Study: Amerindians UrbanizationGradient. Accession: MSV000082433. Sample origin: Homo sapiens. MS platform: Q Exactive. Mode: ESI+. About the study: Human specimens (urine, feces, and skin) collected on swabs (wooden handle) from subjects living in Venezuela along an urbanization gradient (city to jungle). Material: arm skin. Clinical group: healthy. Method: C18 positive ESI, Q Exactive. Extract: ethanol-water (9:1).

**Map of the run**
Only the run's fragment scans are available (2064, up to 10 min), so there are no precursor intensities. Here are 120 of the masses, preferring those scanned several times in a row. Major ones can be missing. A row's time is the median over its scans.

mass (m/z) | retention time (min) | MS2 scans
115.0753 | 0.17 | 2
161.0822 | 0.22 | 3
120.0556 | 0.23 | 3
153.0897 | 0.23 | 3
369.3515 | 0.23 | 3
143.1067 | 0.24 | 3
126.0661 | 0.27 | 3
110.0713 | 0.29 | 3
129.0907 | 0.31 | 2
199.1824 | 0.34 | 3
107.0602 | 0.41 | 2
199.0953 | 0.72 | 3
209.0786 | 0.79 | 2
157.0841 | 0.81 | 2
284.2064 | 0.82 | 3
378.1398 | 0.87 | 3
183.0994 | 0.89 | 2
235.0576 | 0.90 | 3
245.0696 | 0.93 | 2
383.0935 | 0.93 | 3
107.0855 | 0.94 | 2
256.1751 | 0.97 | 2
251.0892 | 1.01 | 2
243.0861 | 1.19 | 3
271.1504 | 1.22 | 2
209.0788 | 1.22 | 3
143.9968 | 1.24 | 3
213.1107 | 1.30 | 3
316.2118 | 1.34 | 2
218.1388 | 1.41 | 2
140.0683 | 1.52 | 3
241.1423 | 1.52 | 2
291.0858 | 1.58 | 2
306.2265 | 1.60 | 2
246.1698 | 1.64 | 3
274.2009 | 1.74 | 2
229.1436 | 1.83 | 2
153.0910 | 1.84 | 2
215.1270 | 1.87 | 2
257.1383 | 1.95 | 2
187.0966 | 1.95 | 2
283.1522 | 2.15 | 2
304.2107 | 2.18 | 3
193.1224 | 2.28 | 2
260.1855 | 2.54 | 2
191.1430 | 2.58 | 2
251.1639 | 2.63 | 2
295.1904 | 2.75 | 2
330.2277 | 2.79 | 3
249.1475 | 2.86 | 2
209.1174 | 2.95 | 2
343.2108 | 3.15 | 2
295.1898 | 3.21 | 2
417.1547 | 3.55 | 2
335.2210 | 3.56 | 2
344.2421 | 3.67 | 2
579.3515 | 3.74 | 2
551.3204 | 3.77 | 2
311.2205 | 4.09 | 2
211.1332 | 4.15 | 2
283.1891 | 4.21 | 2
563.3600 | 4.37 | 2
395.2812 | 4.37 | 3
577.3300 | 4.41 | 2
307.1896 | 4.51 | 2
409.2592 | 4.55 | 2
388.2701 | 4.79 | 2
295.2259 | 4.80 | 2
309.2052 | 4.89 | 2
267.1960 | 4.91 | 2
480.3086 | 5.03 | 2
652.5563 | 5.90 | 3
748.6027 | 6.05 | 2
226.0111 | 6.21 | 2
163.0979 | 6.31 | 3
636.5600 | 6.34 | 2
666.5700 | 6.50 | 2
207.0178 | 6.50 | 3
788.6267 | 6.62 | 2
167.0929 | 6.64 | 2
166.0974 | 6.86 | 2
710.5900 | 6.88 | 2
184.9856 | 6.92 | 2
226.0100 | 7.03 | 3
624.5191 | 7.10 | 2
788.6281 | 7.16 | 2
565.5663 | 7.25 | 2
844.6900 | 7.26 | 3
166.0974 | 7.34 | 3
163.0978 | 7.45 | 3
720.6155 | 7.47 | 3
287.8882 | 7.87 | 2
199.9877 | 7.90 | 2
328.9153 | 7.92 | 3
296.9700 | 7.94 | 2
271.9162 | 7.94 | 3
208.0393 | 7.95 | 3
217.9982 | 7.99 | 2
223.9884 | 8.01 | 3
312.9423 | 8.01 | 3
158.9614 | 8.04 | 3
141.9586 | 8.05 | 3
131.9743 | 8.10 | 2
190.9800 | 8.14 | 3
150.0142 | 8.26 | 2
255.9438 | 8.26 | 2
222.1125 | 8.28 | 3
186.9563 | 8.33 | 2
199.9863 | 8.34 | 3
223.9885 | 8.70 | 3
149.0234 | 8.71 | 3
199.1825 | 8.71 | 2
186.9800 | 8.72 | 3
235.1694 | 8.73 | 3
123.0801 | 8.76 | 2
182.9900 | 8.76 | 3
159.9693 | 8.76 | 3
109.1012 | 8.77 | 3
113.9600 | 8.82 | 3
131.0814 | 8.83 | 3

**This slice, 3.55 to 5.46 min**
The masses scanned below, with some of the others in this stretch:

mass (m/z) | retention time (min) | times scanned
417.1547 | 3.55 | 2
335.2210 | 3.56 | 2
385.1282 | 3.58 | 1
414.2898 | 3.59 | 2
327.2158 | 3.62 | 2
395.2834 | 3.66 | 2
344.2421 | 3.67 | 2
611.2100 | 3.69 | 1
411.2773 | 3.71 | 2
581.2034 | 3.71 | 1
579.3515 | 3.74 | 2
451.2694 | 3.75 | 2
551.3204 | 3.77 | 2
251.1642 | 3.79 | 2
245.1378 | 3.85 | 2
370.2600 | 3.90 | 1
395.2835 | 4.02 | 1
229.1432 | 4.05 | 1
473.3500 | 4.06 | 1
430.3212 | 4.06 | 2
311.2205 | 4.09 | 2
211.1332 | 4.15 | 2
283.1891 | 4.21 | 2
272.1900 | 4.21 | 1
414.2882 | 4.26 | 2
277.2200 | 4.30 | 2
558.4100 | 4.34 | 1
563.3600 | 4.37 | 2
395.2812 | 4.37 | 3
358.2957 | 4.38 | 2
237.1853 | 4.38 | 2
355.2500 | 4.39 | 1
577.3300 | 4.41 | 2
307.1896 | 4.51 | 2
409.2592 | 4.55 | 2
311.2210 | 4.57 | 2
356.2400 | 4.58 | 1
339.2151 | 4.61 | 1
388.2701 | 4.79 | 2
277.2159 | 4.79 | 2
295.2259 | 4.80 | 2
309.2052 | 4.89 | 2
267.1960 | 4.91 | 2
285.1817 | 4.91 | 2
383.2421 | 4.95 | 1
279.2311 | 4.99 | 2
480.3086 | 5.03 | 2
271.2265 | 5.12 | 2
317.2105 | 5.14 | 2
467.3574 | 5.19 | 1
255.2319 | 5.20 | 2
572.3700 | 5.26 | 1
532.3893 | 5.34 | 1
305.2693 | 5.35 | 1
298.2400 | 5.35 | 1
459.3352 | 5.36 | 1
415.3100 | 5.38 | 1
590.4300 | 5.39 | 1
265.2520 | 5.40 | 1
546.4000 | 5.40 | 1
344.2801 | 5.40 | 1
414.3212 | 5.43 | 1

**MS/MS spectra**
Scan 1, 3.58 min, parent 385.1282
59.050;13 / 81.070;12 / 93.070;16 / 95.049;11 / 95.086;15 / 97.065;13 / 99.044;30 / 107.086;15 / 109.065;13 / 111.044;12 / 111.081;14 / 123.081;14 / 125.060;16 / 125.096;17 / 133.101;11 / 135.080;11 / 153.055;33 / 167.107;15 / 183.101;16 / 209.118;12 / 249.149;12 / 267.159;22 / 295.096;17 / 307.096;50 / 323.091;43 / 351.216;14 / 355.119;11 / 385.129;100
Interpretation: Losses from the precursor: CH2O to 355.119. Tentative composition C21H21O7+.

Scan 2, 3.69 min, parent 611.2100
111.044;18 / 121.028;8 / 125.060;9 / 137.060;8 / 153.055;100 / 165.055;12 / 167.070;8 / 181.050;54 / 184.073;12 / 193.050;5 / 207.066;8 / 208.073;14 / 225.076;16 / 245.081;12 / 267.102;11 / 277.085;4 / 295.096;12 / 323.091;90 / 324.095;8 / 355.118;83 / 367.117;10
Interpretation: Likely formula C32H34O12 ([M+H]+, ion C32H35O12+).
Structure candidates for C32H34O12 [M+H]+, most likely first:
COc1cc(C(=O)C(CO)Oc2c(OC)cc(C3Oc4c(OC)cc(C=CC=O)cc4C3CO)cc2OC)cc(OC)c1O (in silico): 12%
something else: 88%

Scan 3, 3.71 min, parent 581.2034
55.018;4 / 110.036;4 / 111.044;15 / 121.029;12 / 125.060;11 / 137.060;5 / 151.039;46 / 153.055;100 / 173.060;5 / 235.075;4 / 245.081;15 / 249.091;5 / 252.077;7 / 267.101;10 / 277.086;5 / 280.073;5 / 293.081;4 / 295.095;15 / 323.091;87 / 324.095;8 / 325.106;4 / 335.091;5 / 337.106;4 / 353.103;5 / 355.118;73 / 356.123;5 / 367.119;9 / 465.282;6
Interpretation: Tentative composition C31H33O11+.

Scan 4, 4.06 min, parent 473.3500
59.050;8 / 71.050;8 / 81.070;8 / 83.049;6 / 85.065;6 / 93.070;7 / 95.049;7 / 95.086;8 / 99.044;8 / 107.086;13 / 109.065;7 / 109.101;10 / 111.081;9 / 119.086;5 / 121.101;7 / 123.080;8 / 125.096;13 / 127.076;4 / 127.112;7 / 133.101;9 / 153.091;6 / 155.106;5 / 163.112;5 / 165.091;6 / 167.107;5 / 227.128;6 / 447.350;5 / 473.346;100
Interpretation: Fragments with one fitting formula: 111.081 C7H11O+, 109.101 C8H13+, 107.086 C8H11+, 81.070 C6H9+, 71.050 C4H7O+. Formula: undetermined. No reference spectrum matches.

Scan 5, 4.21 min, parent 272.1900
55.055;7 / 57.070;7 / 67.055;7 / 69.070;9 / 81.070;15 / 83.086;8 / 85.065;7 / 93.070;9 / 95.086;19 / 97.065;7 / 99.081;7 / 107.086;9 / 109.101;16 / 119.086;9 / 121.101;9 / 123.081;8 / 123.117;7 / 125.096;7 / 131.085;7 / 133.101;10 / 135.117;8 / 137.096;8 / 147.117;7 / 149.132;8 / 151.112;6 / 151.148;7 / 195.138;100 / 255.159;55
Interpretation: Fragments with one fitting formula: 109.101 C8H13+, 107.086 C8H11+, 95.086 C7H11+, 93.070 C7H9+, 81.070 C6H9+. Formula: undetermined. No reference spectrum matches.

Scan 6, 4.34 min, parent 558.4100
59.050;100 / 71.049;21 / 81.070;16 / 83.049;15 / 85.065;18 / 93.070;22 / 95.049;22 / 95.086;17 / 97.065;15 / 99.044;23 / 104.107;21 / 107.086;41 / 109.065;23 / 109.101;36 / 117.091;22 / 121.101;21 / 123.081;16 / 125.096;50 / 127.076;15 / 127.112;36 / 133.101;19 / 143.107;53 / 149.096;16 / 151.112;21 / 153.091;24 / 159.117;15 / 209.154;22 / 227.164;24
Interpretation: Fragments with one fitting formula: 143.107 C8H15O2+, 109.101 C8H13+, 107.086 C8H11+, 93.070 C7H9+, 59.050 C3H7O+. Formula: undetermined. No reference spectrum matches.

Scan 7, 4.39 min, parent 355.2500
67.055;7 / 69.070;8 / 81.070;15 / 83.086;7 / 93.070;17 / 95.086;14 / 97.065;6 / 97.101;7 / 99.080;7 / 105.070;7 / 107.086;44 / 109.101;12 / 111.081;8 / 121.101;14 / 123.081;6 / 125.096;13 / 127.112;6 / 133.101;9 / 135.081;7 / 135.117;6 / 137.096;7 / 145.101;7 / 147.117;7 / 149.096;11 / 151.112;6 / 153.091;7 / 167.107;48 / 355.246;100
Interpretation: Tentative composition C20H35O5+.

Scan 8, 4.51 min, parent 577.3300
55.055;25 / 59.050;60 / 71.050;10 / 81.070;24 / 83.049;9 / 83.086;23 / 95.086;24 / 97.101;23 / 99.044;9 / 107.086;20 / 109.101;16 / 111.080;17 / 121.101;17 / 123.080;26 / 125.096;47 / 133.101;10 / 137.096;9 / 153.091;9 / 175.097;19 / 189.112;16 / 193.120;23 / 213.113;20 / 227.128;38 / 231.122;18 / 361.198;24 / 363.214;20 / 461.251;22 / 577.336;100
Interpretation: Fragments with one fitting formula: 97.101 C7H13+, 95.086 C7H11+, 81.070 C6H9+, 59.050 C3H7O+, 55.055 C4H7+. Formula: undetermined. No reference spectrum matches.

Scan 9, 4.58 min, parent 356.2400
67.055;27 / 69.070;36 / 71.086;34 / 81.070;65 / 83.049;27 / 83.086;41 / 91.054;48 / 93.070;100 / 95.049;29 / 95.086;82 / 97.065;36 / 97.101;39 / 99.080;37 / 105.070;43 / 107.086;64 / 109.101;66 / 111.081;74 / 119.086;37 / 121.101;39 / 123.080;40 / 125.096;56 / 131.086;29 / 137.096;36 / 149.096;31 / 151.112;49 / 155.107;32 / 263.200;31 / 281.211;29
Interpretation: Tentative composition C17H35NNaO5+. This ion alone may not settle the call.

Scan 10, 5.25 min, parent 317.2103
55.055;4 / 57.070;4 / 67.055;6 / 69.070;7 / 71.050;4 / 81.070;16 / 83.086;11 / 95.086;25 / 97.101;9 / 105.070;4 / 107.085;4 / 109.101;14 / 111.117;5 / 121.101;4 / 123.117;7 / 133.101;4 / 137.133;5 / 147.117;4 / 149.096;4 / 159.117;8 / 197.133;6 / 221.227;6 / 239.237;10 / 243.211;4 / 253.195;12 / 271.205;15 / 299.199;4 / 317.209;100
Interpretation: Losses from the precursor: H2O to 299.199, CH2O2 to 271.205, CH2O2 + H2O to 253.195, C2H2O3 to 243.211. Composition C20H29O3+; not identified further. Class: Prenol lipids. This scan alone may not settle the call.

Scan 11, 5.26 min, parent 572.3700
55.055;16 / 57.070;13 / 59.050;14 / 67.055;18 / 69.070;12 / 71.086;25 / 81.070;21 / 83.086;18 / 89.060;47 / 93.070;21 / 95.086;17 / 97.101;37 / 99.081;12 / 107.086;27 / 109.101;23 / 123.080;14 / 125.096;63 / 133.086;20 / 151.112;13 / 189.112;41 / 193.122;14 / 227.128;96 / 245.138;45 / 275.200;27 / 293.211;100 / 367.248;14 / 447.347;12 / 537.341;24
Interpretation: Tentative composition C30H55NO7P+. This scan alone may not settle the call.

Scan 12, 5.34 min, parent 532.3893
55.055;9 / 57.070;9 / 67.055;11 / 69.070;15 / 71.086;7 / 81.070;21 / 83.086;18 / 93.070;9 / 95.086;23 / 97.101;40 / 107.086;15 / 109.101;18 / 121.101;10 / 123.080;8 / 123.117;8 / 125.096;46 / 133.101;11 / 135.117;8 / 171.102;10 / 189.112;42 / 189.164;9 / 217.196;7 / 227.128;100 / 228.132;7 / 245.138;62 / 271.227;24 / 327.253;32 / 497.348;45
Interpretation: Fragments with one fitting formula: 109.101 C8H13+, 97.101 C7H13+, 95.086 C7H11+, 83.086 C6H11+, 81.070 C6H9+. Formula: undetermined. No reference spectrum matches.

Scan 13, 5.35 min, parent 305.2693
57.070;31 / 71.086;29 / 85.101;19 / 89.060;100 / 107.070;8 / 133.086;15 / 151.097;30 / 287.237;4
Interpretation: [M+H]+ of C17H36O4; a weak lead is 2-[2-(2-undecoxyethoxy)ethoxy]ethanol, CCCCCCCCCCCOCCOCCOCCO or something close to it. Class: Organooxygen compounds.

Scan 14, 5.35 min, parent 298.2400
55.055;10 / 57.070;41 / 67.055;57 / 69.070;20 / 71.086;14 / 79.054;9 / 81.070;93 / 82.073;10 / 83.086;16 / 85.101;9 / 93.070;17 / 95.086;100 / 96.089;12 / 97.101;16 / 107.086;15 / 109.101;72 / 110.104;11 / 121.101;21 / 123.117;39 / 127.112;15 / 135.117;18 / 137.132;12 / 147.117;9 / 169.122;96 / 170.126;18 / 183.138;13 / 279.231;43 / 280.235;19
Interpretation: Fragments with one fitting formula: 95.086 C7H11+, 81.070 C6H9+, 69.070 C5H9+, 67.055 C5H7+, 57.070 C4H9+. Formula: undetermined. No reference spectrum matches.

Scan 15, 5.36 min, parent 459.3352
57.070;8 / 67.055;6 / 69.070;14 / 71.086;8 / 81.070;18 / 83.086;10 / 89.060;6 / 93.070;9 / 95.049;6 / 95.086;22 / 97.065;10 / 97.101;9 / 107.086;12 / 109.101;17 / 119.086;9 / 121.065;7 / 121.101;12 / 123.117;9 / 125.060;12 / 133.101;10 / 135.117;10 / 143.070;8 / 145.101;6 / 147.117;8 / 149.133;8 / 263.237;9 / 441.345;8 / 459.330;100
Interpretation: Fragments with one fitting formula: 109.101 C8H13+, 107.086 C8H11+, 95.086 C7H11+, 81.070 C6H9+, 69.070 C5H9+. Formula: undetermined. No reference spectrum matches.

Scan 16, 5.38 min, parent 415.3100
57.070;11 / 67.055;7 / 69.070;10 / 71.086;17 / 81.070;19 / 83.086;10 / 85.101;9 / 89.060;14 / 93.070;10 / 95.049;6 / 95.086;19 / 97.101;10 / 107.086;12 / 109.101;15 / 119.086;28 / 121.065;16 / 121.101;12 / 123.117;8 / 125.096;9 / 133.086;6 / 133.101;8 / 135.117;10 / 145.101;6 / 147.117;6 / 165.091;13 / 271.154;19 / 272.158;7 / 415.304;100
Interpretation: Fragments with one fitting formula: 119.086 C9H11+, 109.101 C8H13+, 95.086 C7H11+, 81.070 C6H9+, 71.086 C5H11+. Formula: undetermined. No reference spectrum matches.

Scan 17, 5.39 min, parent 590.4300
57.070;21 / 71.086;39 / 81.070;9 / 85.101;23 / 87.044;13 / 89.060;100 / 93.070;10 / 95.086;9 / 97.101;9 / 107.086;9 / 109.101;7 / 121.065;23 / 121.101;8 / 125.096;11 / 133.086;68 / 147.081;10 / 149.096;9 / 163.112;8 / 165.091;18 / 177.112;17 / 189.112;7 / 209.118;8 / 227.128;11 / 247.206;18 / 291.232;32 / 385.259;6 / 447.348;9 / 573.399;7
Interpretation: Likely formula C31H56O9 ([M+NH4]+, ion C31H60NO9+).
Structure candidates for C31H56O9 [M+NH4]+, most likely first:
CCCCCCCCCc1ccc(OCCOCCOCCOCCOCCOCCOCCOCCO)cc1: 22%
CCCCCCC(C)(C)c1ccc(OCCOCCOCCOCCOCCOCCOCCOCCO)cc1: 5%
something else: 73%

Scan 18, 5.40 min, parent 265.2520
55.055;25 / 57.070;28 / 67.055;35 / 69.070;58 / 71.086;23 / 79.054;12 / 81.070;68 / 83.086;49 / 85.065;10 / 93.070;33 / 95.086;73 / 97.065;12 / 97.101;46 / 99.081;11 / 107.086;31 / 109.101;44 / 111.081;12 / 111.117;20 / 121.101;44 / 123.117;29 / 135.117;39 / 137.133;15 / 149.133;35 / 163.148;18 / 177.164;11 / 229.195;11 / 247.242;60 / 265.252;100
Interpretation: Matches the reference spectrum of FA 18:1: C18H34O2, ion [M+H-H2O]+. Belongs to fatty acid.

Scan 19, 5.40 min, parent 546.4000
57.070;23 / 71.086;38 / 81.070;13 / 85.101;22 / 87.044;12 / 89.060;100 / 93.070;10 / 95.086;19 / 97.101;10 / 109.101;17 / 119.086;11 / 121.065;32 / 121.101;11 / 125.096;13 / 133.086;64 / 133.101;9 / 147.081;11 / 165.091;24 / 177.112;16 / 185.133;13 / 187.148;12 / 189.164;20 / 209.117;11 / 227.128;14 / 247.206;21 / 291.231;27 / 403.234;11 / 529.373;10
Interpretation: Tentatively CCCCCCCCCc1ccc(OCCOCCOCCOCCOCCOCCOCCO)cc1 (C29H52O8, [M+NH4]+). Class: Phenol ethers.
Structure candidates for C29H52O8 [M+NH4]+, most likely first:
CCCCCCCCCc1ccc(OCCOCCOCCOCCOCCOCCOCCO)cc1: 51%
CCCCCCC(C)(C)c1ccc(OCCOCCOCCOCCOCCOCCOCCO)cc1: 9%
CCC(C)CCC(CC)c1ccc(OCCOCCOCCOCCOCCOCCOCCO)cc1: 4%
something else: 36%

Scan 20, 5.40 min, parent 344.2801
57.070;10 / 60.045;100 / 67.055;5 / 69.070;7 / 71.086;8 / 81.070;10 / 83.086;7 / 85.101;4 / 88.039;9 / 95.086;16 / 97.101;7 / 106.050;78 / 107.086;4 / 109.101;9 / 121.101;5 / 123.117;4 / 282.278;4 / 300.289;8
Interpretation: Composition C19H38NO4+; not identified further. Class: Carboxylic acids and derivatives.

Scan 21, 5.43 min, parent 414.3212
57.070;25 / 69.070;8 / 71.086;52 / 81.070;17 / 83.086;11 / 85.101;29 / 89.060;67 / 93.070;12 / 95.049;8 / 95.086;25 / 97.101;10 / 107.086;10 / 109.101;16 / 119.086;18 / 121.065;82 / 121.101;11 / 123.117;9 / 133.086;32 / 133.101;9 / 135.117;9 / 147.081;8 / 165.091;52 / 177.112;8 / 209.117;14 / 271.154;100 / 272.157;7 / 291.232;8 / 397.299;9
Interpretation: Composition C23H44NO5+; not identified further.

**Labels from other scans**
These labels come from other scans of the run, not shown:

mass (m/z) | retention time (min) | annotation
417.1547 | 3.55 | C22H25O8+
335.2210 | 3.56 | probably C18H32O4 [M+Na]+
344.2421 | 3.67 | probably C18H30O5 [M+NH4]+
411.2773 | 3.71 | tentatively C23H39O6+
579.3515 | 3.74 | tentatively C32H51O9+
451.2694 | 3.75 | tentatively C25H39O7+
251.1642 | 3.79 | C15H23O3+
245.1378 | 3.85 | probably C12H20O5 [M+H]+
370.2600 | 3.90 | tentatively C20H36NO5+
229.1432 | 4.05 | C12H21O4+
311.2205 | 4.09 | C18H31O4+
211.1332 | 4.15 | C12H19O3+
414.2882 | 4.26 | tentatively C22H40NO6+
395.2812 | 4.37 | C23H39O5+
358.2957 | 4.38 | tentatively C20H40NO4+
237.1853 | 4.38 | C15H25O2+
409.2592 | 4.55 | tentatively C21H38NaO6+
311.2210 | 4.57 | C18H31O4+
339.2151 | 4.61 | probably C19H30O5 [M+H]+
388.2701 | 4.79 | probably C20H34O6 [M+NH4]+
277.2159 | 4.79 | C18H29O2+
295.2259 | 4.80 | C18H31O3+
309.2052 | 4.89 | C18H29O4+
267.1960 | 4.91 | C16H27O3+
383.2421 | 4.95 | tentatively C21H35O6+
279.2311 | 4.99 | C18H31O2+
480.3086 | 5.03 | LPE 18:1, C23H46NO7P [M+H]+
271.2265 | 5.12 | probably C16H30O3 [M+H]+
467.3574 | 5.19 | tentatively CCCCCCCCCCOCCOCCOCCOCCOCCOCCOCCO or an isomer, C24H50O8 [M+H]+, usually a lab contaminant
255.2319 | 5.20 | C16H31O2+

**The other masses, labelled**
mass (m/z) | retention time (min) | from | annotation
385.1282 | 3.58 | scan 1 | tentatively C21H21O7+
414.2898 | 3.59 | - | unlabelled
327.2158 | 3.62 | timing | probably [M+H]+ of the molecule that gives 344.2421 (C18H30O5)
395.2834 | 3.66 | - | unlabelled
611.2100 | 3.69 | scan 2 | probably C32H34O12 [M+H]+
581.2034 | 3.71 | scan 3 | tentatively C31H33O11+
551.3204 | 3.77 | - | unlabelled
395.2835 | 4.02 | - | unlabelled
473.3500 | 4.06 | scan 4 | unlabelled
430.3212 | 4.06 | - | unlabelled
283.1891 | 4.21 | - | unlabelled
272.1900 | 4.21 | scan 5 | unlabelled
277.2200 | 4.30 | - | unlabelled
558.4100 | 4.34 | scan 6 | unlabelled
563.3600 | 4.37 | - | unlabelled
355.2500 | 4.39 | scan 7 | tentatively C20H35O5+
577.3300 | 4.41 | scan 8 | unlabelled
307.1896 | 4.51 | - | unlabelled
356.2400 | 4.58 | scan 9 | tentatively C17H35NNaO5+
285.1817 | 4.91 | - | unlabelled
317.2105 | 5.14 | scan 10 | probably C20H29O3+
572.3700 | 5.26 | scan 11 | tentatively C30H55NO7P+
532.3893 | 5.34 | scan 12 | unlabelled
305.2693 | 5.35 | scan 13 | tentatively 2-[2-(2-undecoxyethoxy)ethoxy]ethanol or an isomer, C17H36O4 [M+H]+, usually a lab contaminant
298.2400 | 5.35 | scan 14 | unlabelled
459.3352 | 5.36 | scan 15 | unlabelled
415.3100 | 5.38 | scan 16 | unlabelled
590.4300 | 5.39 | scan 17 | probably C31H56O9 [M+NH4]+
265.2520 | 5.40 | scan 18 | putatively FA 18:1, C18H34O2 [M+H-H2O]+
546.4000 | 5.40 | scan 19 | tentatively CCCCCCCCCc1ccc(OCCOCCOCCOCCOCCOCCOCCO)cc1, C29H52O8 [M+NH4]+, usually a lab contaminant
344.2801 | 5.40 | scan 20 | C19H38NO4+
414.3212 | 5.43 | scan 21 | C23H44NO5+

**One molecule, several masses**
- At 3.67 min, 2 masses probably come from one molecule, C18H30O5: 344.2421 [M+NH4]+ and 327.2158 [M+H]+.